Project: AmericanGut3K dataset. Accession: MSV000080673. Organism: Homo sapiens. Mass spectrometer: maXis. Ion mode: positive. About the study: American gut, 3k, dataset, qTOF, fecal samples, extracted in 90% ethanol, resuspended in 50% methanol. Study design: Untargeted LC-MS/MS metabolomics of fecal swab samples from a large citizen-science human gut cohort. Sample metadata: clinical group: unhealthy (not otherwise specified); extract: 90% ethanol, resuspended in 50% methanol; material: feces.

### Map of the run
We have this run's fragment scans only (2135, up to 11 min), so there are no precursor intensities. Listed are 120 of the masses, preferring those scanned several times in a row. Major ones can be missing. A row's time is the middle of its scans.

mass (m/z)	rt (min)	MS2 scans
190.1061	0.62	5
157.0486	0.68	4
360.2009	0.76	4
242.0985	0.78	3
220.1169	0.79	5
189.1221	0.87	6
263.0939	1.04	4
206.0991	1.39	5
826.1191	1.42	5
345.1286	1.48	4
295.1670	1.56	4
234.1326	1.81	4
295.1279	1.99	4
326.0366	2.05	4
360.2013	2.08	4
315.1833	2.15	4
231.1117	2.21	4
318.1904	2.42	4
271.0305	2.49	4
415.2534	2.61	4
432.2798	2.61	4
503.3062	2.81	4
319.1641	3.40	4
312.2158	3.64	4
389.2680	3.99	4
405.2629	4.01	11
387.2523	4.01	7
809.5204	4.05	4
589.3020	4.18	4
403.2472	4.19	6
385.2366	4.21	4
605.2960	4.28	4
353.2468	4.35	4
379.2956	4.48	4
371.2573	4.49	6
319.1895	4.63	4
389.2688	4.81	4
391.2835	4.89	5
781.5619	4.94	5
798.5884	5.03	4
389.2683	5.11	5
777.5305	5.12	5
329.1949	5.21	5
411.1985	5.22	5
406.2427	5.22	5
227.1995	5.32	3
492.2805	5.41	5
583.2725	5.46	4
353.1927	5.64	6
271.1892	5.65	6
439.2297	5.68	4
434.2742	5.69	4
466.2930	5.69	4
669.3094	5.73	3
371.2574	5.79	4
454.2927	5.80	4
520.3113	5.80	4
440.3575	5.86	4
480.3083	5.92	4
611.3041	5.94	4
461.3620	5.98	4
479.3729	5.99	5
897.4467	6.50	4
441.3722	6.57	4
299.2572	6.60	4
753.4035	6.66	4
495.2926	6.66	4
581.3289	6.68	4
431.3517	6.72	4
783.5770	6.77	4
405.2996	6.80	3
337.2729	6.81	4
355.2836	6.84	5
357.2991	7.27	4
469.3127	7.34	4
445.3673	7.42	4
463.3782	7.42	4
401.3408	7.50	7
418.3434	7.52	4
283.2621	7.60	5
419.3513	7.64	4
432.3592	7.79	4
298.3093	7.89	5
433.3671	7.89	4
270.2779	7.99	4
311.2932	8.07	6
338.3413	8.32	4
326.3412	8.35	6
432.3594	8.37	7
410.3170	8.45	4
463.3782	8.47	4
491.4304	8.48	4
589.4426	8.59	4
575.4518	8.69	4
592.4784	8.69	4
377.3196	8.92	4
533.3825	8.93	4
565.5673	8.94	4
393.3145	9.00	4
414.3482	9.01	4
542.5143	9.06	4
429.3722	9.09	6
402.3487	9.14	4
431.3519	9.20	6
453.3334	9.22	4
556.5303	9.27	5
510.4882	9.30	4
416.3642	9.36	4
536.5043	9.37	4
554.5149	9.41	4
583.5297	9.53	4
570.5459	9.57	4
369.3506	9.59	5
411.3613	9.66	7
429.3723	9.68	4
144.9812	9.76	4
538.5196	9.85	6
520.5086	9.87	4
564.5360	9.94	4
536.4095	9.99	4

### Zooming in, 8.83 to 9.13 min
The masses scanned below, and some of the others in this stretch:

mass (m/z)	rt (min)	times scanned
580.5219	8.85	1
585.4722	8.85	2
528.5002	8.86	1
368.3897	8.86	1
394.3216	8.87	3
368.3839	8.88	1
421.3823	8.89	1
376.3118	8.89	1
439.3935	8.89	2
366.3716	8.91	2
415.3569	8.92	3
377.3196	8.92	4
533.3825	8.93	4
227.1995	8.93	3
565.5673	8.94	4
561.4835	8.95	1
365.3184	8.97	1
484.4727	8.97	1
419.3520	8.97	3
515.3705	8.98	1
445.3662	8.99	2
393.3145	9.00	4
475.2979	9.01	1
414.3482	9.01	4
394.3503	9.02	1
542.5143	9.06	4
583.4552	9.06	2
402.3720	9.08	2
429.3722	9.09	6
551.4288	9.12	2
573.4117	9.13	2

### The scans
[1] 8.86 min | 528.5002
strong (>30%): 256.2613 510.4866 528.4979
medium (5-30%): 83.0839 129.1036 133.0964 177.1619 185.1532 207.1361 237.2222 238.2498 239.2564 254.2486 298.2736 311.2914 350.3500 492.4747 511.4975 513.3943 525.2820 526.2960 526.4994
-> Likely the lipid Cer 32:0;O3 (C32H65NO4, [M+H]+). (p = 0.74).
Peaks:
  528.4979 C32H66NO4+ (precursor)
  510.4866 C32H64NO3+
  492.4747 C32H62NO2+
  311.2914 C20H39O2+
  298.2736 C18H36NO2+
  256.2613 C16H34NO+
  254.2486 C16H32NO+
  238.2498 C16H32N+
  207.1361 C13H19O2+
  185.1532 C11H21O2+
  177.1619 C13H21+
  83.0839 C6H11+

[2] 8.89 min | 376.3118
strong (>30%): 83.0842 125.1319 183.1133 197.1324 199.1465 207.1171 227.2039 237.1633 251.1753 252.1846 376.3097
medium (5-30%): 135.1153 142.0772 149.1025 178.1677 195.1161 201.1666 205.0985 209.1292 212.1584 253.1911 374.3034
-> Fragments with one fitting formula: 125.1319 C9H17+, 83.0842 C6H11+.

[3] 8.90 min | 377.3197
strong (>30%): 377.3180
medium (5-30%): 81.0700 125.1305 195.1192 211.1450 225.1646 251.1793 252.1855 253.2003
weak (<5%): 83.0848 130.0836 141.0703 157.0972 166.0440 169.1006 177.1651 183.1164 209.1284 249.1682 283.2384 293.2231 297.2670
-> Best ion formula, uncertain: C28H41+.

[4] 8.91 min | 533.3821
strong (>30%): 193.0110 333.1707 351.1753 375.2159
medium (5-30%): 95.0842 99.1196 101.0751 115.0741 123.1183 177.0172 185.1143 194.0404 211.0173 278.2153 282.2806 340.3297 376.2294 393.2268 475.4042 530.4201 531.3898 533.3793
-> Best ion formula, uncertain: C32H53O6+. (p = 0.78).
Possible structures for C32H52O6 [M+H]+ (probability):
  CC(C)CCCCCCCCCCOC(=O)c1ccc(C(=O)OCCCCCCCC(C)C)c(C(=O)O)c1: 34%
  2-(2-methyldocosan-10-yloxycarbonyl)terephthalic acid, CCCCCCCCCCCCC(CCCCCCCC(C)C)OC(=O)c1cc(C(=O)O)ccc1C(=O)O: 6%
  CCCCCCCC(CCCCCCC)(CCCCCC(C)C)OC(=O)c1cccc(C(=O)O)c1C(=O)O: 5%
  CC(C)CCCCCCCCCC(CCCCCCCC(C)C)OC(=O)c1ccc(C(=O)O)cc1C(=O)O: 4%
  none of these: 51%
Peaks:
  533.3793 C32H53O6+ (precursor)
  393.2268 C22H33O6+
  375.2159 C22H31O5+
  351.1753 C19H27O6+
  333.1707 C19H25O5+
  193.0110 C9H5O5+
  177.0172 C9H5O4+
  115.0741 C6H11O2+
  95.0842 C7H11+

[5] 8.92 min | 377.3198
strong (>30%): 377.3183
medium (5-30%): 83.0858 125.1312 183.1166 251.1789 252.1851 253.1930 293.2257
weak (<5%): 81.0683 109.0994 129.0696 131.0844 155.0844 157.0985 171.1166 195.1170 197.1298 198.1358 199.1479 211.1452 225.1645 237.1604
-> The ion is C28H41+. (p = 0.94). Class: Steroids and steroid derivatives.
Possible structures (probability):
  CC(C)C(C)C=CC(C)C1CCC2C3=CC=C4C=CCCC4(C)C3=CCC21C as [M+H]+: 10%
  1alpha-hydroxyvitamin D2, C=C1C(=CC=C2CCCC3(C)C2CCC3C(C)C=CC(C)C(C)C)CC(O)CC1O as [M+H-2H2O]+: 3%
  none of these: 87%
Peaks:
  377.3183 C28H41+ (precursor)
  293.2257 C22H29+
  253.1930 C19H25+
  251.1789 C19H23+
  237.1604 C18H21+
  225.1645 C17H21+
  211.1452 C16H19+
  199.1479 C15H19+
  197.1298 C15H17+
  195.1170 C15H15+
  183.1166 C14H15+
  171.1166 C13H15+
  155.0844 C12H11+
  131.0844 C10H11+
  129.0696 C10H9+
  125.1312 C9H17+
  109.0994 C8H13+
  83.0858 C6H11+
  81.0683 C6H9+

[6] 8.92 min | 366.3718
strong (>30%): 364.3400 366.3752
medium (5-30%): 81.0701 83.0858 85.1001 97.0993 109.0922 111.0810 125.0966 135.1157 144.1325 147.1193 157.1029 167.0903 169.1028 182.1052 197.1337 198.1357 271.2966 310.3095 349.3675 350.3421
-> Losses from the precursor: C4H8 to 310.3095. Fragments with one fitting formula: 125.0966 C8H13O+, 111.0810 C7H11O+, 97.0993 C7H13+, 85.1001 C6H13+, 83.0858 C6H11+, 81.0701 C6H9+.

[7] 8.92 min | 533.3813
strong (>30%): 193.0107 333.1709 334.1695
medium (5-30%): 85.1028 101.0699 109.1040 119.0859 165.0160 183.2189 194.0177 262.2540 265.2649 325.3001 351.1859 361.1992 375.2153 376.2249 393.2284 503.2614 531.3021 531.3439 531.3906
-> Best ion formula, uncertain: C32H53O6+.

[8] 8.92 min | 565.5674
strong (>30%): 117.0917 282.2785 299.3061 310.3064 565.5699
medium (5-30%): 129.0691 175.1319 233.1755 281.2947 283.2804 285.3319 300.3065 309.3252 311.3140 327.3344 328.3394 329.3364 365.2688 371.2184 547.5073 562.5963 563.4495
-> Fragments with one fitting formula: 129.0691 C10H9+, 117.0917 C6H13O2+. Tentative formulas, best first: C36H73N2O2+, score 0.24.

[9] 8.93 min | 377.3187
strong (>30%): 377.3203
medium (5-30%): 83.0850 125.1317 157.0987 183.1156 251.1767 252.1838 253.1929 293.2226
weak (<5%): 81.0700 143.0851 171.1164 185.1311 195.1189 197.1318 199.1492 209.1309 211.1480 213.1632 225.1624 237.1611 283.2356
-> The ion is C28H41+. (p = 0.99). Class: Steroids and steroid derivatives.
Peaks:
  377.3203 C28H41+ (precursor)
  293.2226 C22H29+
  253.1929 C19H25+
  251.1767 C19H23+
  237.1611 C18H21+
  225.1624 C17H21+
  213.1632 C16H21+
  211.1480 C16H19+
  209.1309 C16H17+
  197.1318 C15H17+
  185.1311 C14H17+
  183.1156 C14H15+
  171.1164 C13H15+
  143.0851 C11H11+
  125.1317 C9H17+
  83.0850 C6H11+
  81.0700 C6H9+

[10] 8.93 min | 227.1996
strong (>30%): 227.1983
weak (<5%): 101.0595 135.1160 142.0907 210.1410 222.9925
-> Best ion formula, uncertain: C14H27O2+.

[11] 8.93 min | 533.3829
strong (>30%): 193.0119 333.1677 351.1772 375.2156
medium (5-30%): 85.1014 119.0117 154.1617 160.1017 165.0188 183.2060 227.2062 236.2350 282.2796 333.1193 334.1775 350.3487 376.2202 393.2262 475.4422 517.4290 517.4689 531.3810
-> Best ion formula, uncertain: C32H53O6+. (p = 0.68).
Possible structures for C32H52O6 [M+H]+ (probability):
  CC(C)CCCCCCCCCCOC(=O)c1ccc(C(=O)OCCCCCCCC(C)C)c(C(=O)O)c1: 20%
  2-(2-methyldocosan-10-yloxycarbonyl)terephthalic acid, CCCCCCCCCCCCC(CCCCCCCC(C)C)OC(=O)c1cc(C(=O)O)ccc1C(=O)O: 4%
  CC(C)CCCCCCCCCC(CCCCCCCC(C)C)OC(=O)c1ccc(C(=O)O)cc1C(=O)O: 3%
  none of these: 73%
Peaks:
  393.2262 C22H33O6+
  375.2156 C22H31O5+
  351.1772 C19H27O6+
  333.1677 C19H25O5+
  193.0119 C9H5O5+
  165.0188 C8H5O4+
  85.1014 C6H13+

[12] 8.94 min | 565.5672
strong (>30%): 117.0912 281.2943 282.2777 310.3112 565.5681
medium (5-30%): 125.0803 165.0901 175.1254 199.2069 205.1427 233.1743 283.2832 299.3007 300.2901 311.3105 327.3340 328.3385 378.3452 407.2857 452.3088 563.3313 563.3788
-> Likely formula C36H72N2O2 ([M+H]+, ion C36H73N2O2+). A better scan would help confirm this. (p = 0.73).
Possible structures for C36H72N2O2 [M+H]+ (probability):
  N-[2-(hexadecanoylamino)ethyl]octadecanamide, CCCCCCCCCCCCCCCCCC(=O)NCCNC(=O)CCCCCCCCCCCCCCC: 22%
  N-[4-(hexadecanoylamino)butyl]hexadecanamide, CCCCCCCCCCCCCCCC(=O)NCCCCNC(=O)CCCCCCCCCCCCCCC: 9%
  none of these: 69%
Peaks:
  565.5681 C36H73N2O2+ (precursor)
  327.3340 C20H43N2O+
  310.3112 C20H40NO+
  300.2901 C18H38NO2+
  282.2777 C18H36NO+
  281.2943 C18H37N2+
  165.0901 C10H13O2+
  117.0912 C6H13O2+

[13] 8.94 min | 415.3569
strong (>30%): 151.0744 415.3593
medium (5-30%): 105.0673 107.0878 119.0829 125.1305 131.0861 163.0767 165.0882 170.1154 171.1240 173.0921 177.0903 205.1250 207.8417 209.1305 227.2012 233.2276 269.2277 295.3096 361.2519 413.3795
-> Fragments with one fitting formula: 125.1305 C9H17+. Tentative formulas, best first: C28H47O2+, score 0.34.

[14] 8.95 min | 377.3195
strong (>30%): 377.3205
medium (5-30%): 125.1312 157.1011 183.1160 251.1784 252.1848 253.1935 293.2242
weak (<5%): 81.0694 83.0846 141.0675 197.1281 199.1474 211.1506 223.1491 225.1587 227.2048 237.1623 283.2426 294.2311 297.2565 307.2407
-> The ion is C28H41+. (p = 0.99). Class: Steroids and steroid derivatives.
Peaks:
  377.3205 C28H41+ (precursor)
  307.2407 C23H31+
  297.2565 C22H33+
  293.2242 C22H29+
  283.2426 C21H31+
  253.1935 C19H25+
  251.1784 C19H23+
  237.1623 C18H21+
  199.1474 C15H19+
  183.1160 C14H15+
  157.1011 C12H13+
  125.1312 C9H17+
  83.0846 C6H11+
  81.0694 C6H9+

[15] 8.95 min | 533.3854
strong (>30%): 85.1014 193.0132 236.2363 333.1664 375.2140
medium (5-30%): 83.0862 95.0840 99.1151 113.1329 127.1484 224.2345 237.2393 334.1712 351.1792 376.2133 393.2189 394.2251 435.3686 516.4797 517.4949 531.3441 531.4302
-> Best ion formula, uncertain: C32H53O6+. A better scan would help confirm this. (p = 0.77).
Possible structures for C32H52O6 [M+H]+ (probability):
  CC(C)CCCCCCCCCCOC(=O)c1ccc(C(=O)OCCCCCCCC(C)C)c(C(=O)O)c1: 14%
  none of these: 86%
Peaks:
  375.2140 C22H31O5+
  351.1792 C19H27O6+
  333.1664 C19H25O5+
  193.0132 C9H5O5+
  127.1484 C9H19+
  113.1329 C8H17+
  99.1151 C7H15+
  95.0840 C7H11+
  85.1014 C6H13+
  83.0862 C6H11+

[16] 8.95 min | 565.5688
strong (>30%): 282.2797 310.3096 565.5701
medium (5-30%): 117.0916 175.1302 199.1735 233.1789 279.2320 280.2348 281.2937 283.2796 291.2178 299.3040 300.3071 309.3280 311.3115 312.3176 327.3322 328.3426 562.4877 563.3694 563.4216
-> Fragments with one fitting formula: 117.0916 C6H13O2+. Tentative formulas, best first: C36H73N2O2+, score 0.13.

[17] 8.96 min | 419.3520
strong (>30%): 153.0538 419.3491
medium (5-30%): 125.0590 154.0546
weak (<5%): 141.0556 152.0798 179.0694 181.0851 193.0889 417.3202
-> Likely formula C27H46O3 ([M+H]+, ion C27H47O3+). A better scan would help confirm this. (p = 0.76).
Peaks:
  419.3491 C27H47O3+ (precursor)
  153.0538 C8H9O3+
  125.0590 C7H9O2+

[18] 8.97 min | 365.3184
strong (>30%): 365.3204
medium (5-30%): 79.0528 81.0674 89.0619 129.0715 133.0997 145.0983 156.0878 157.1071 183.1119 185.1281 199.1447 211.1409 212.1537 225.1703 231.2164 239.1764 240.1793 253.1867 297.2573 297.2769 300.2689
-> Best ion formula, uncertain: C27H41+. A better scan would help confirm this.

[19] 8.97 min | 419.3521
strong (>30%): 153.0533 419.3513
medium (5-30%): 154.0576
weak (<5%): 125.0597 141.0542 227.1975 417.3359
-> Likely formula C27H46O3 ([M+H]+, ion C27H47O3+). (p = 0.90).
Possible structures for C27H46O3 [M+H]+ (probability):
  CCCCCCCCCCCCCCCCCCCCC1=CC(=O)C=C(OC)C1=O (in silico): 8%
  COc1c(O)cc(O)cc1CCC(C)CCCC(C)CCCC(C)CCC=C(C)C: 4%
  none of these: 88%
Peaks:
  419.3513 C27H47O3+ (precursor)
  153.0533 C8H9O3+
  125.0597 C7H9O2+

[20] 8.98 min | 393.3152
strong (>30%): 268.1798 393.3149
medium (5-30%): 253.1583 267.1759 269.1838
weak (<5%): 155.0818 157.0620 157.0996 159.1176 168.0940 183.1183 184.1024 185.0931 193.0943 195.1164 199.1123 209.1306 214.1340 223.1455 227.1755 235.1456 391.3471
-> Best ion formula, uncertain: C28H41O+. A better scan would help confirm this. (p = 0.84).
Possible structures (probability):
  Ergosterol peroxide, CC(C)C(C)C=CC(C)C1CCC2C1(C)CCC1C23C=CC2(CC(O)CCC12C)OO3 as [M+H-2H2O]+: 19%
  CC(C)C(C)C=CC(C)C1CCC2C3C=CC4=CC(=O)CCC4(C)C3=CCC12C as [M+H]+: 4%
  none of these: 77%
Peaks:
  393.3149 C28H41O+ (precursor)
  253.1583 C18H21O+
  235.1456 C18H19+
  223.1455 C17H19+
  209.1306 C16H17+
  199.1123 C14H15O+
  195.1164 C15H15+
  157.0996 C12H13+

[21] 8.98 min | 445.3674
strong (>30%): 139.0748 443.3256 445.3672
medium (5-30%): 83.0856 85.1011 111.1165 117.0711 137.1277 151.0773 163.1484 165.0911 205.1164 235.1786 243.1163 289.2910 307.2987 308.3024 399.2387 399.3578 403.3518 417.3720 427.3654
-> The ion is C29H49O3+. A better scan would help confirm this.

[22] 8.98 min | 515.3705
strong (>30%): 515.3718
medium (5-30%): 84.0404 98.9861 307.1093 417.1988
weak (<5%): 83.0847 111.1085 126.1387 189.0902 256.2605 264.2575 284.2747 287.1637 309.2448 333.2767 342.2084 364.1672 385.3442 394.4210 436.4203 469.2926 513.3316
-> Best ion formula, uncertain: C32H51O5+. This ion alone may not settle the call.

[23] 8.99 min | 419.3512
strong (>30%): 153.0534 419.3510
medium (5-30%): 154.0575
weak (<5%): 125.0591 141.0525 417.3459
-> Likely formula C27H46O3 ([M+H]+, ion C27H47O3+). (p = 0.91).
Possible structures for C27H46O3 [M+H]+ (probability):
  CCCCCCCCCCCCCCCCCCCCC1=CC(=O)C=C(OC)C1=O (in silico): 8%
  COc1c(O)cc(O)cc1CCC(C)CCCC(C)CCCC(C)CCC=C(C)C: 4%
  none of these: 88%
Peaks:
  419.3510 C27H47O3+ (precursor)
  153.0534 C8H9O3+
  125.0591 C7H9O2+

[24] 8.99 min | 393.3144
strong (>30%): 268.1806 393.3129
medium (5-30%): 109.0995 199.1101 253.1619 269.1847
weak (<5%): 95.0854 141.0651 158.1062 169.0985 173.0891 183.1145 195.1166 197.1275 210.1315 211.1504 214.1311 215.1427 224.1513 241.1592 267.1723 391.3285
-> Best ion formula, uncertain: C28H41O+. A better scan would help confirm this. (p = 0.79).
Peaks:
  393.3129 C28H41O+ (precursor)
  267.1723 C19H23O+
  241.1592 C17H21O+
  215.1427 C15H19O+
  199.1101 C14H15O+
  195.1166 C15H15+
  183.1145 C14H15+
  109.0995 C8H13+
  95.0854 C7H11+

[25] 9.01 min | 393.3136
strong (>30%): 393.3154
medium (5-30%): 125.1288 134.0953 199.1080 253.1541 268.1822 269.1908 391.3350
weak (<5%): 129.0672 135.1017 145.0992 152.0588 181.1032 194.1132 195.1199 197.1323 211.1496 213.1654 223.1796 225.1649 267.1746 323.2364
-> Best ion formula, uncertain: C28H41O+.

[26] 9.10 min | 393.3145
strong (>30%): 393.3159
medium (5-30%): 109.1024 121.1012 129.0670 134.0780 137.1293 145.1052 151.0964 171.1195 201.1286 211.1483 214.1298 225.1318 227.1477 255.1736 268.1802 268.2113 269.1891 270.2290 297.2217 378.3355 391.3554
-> Best ion formula, uncertain: C28H41O+. A better scan would help confirm this.

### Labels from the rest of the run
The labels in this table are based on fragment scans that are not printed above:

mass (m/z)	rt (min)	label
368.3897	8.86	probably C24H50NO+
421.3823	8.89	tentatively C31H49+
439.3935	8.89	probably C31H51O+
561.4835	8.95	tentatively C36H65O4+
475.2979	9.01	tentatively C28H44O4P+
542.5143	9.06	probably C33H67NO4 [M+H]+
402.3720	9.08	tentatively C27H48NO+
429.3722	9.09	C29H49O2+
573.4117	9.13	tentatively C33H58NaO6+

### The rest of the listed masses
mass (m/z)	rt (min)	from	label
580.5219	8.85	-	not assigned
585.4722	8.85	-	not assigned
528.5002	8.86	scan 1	likely Cer 32:0;O3, C32H65NO4 [M+H]+
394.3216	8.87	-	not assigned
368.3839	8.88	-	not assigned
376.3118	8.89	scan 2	not assigned
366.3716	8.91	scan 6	not assigned
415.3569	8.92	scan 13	not assigned
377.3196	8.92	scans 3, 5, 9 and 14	tentatively C28H41+
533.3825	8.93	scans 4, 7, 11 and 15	tentatively C32H53O6+
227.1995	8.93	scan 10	tentatively C14H27O2+
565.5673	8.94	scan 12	probably C36H72N2O2 [M+H]+
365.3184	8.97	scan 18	tentatively C27H41+
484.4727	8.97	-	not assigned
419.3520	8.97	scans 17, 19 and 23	probably C27H46O3 [M+H]+
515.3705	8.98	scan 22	tentatively C32H51O5+
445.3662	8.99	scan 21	probably C29H49O3+
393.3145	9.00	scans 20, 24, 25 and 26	tentatively C28H41O+
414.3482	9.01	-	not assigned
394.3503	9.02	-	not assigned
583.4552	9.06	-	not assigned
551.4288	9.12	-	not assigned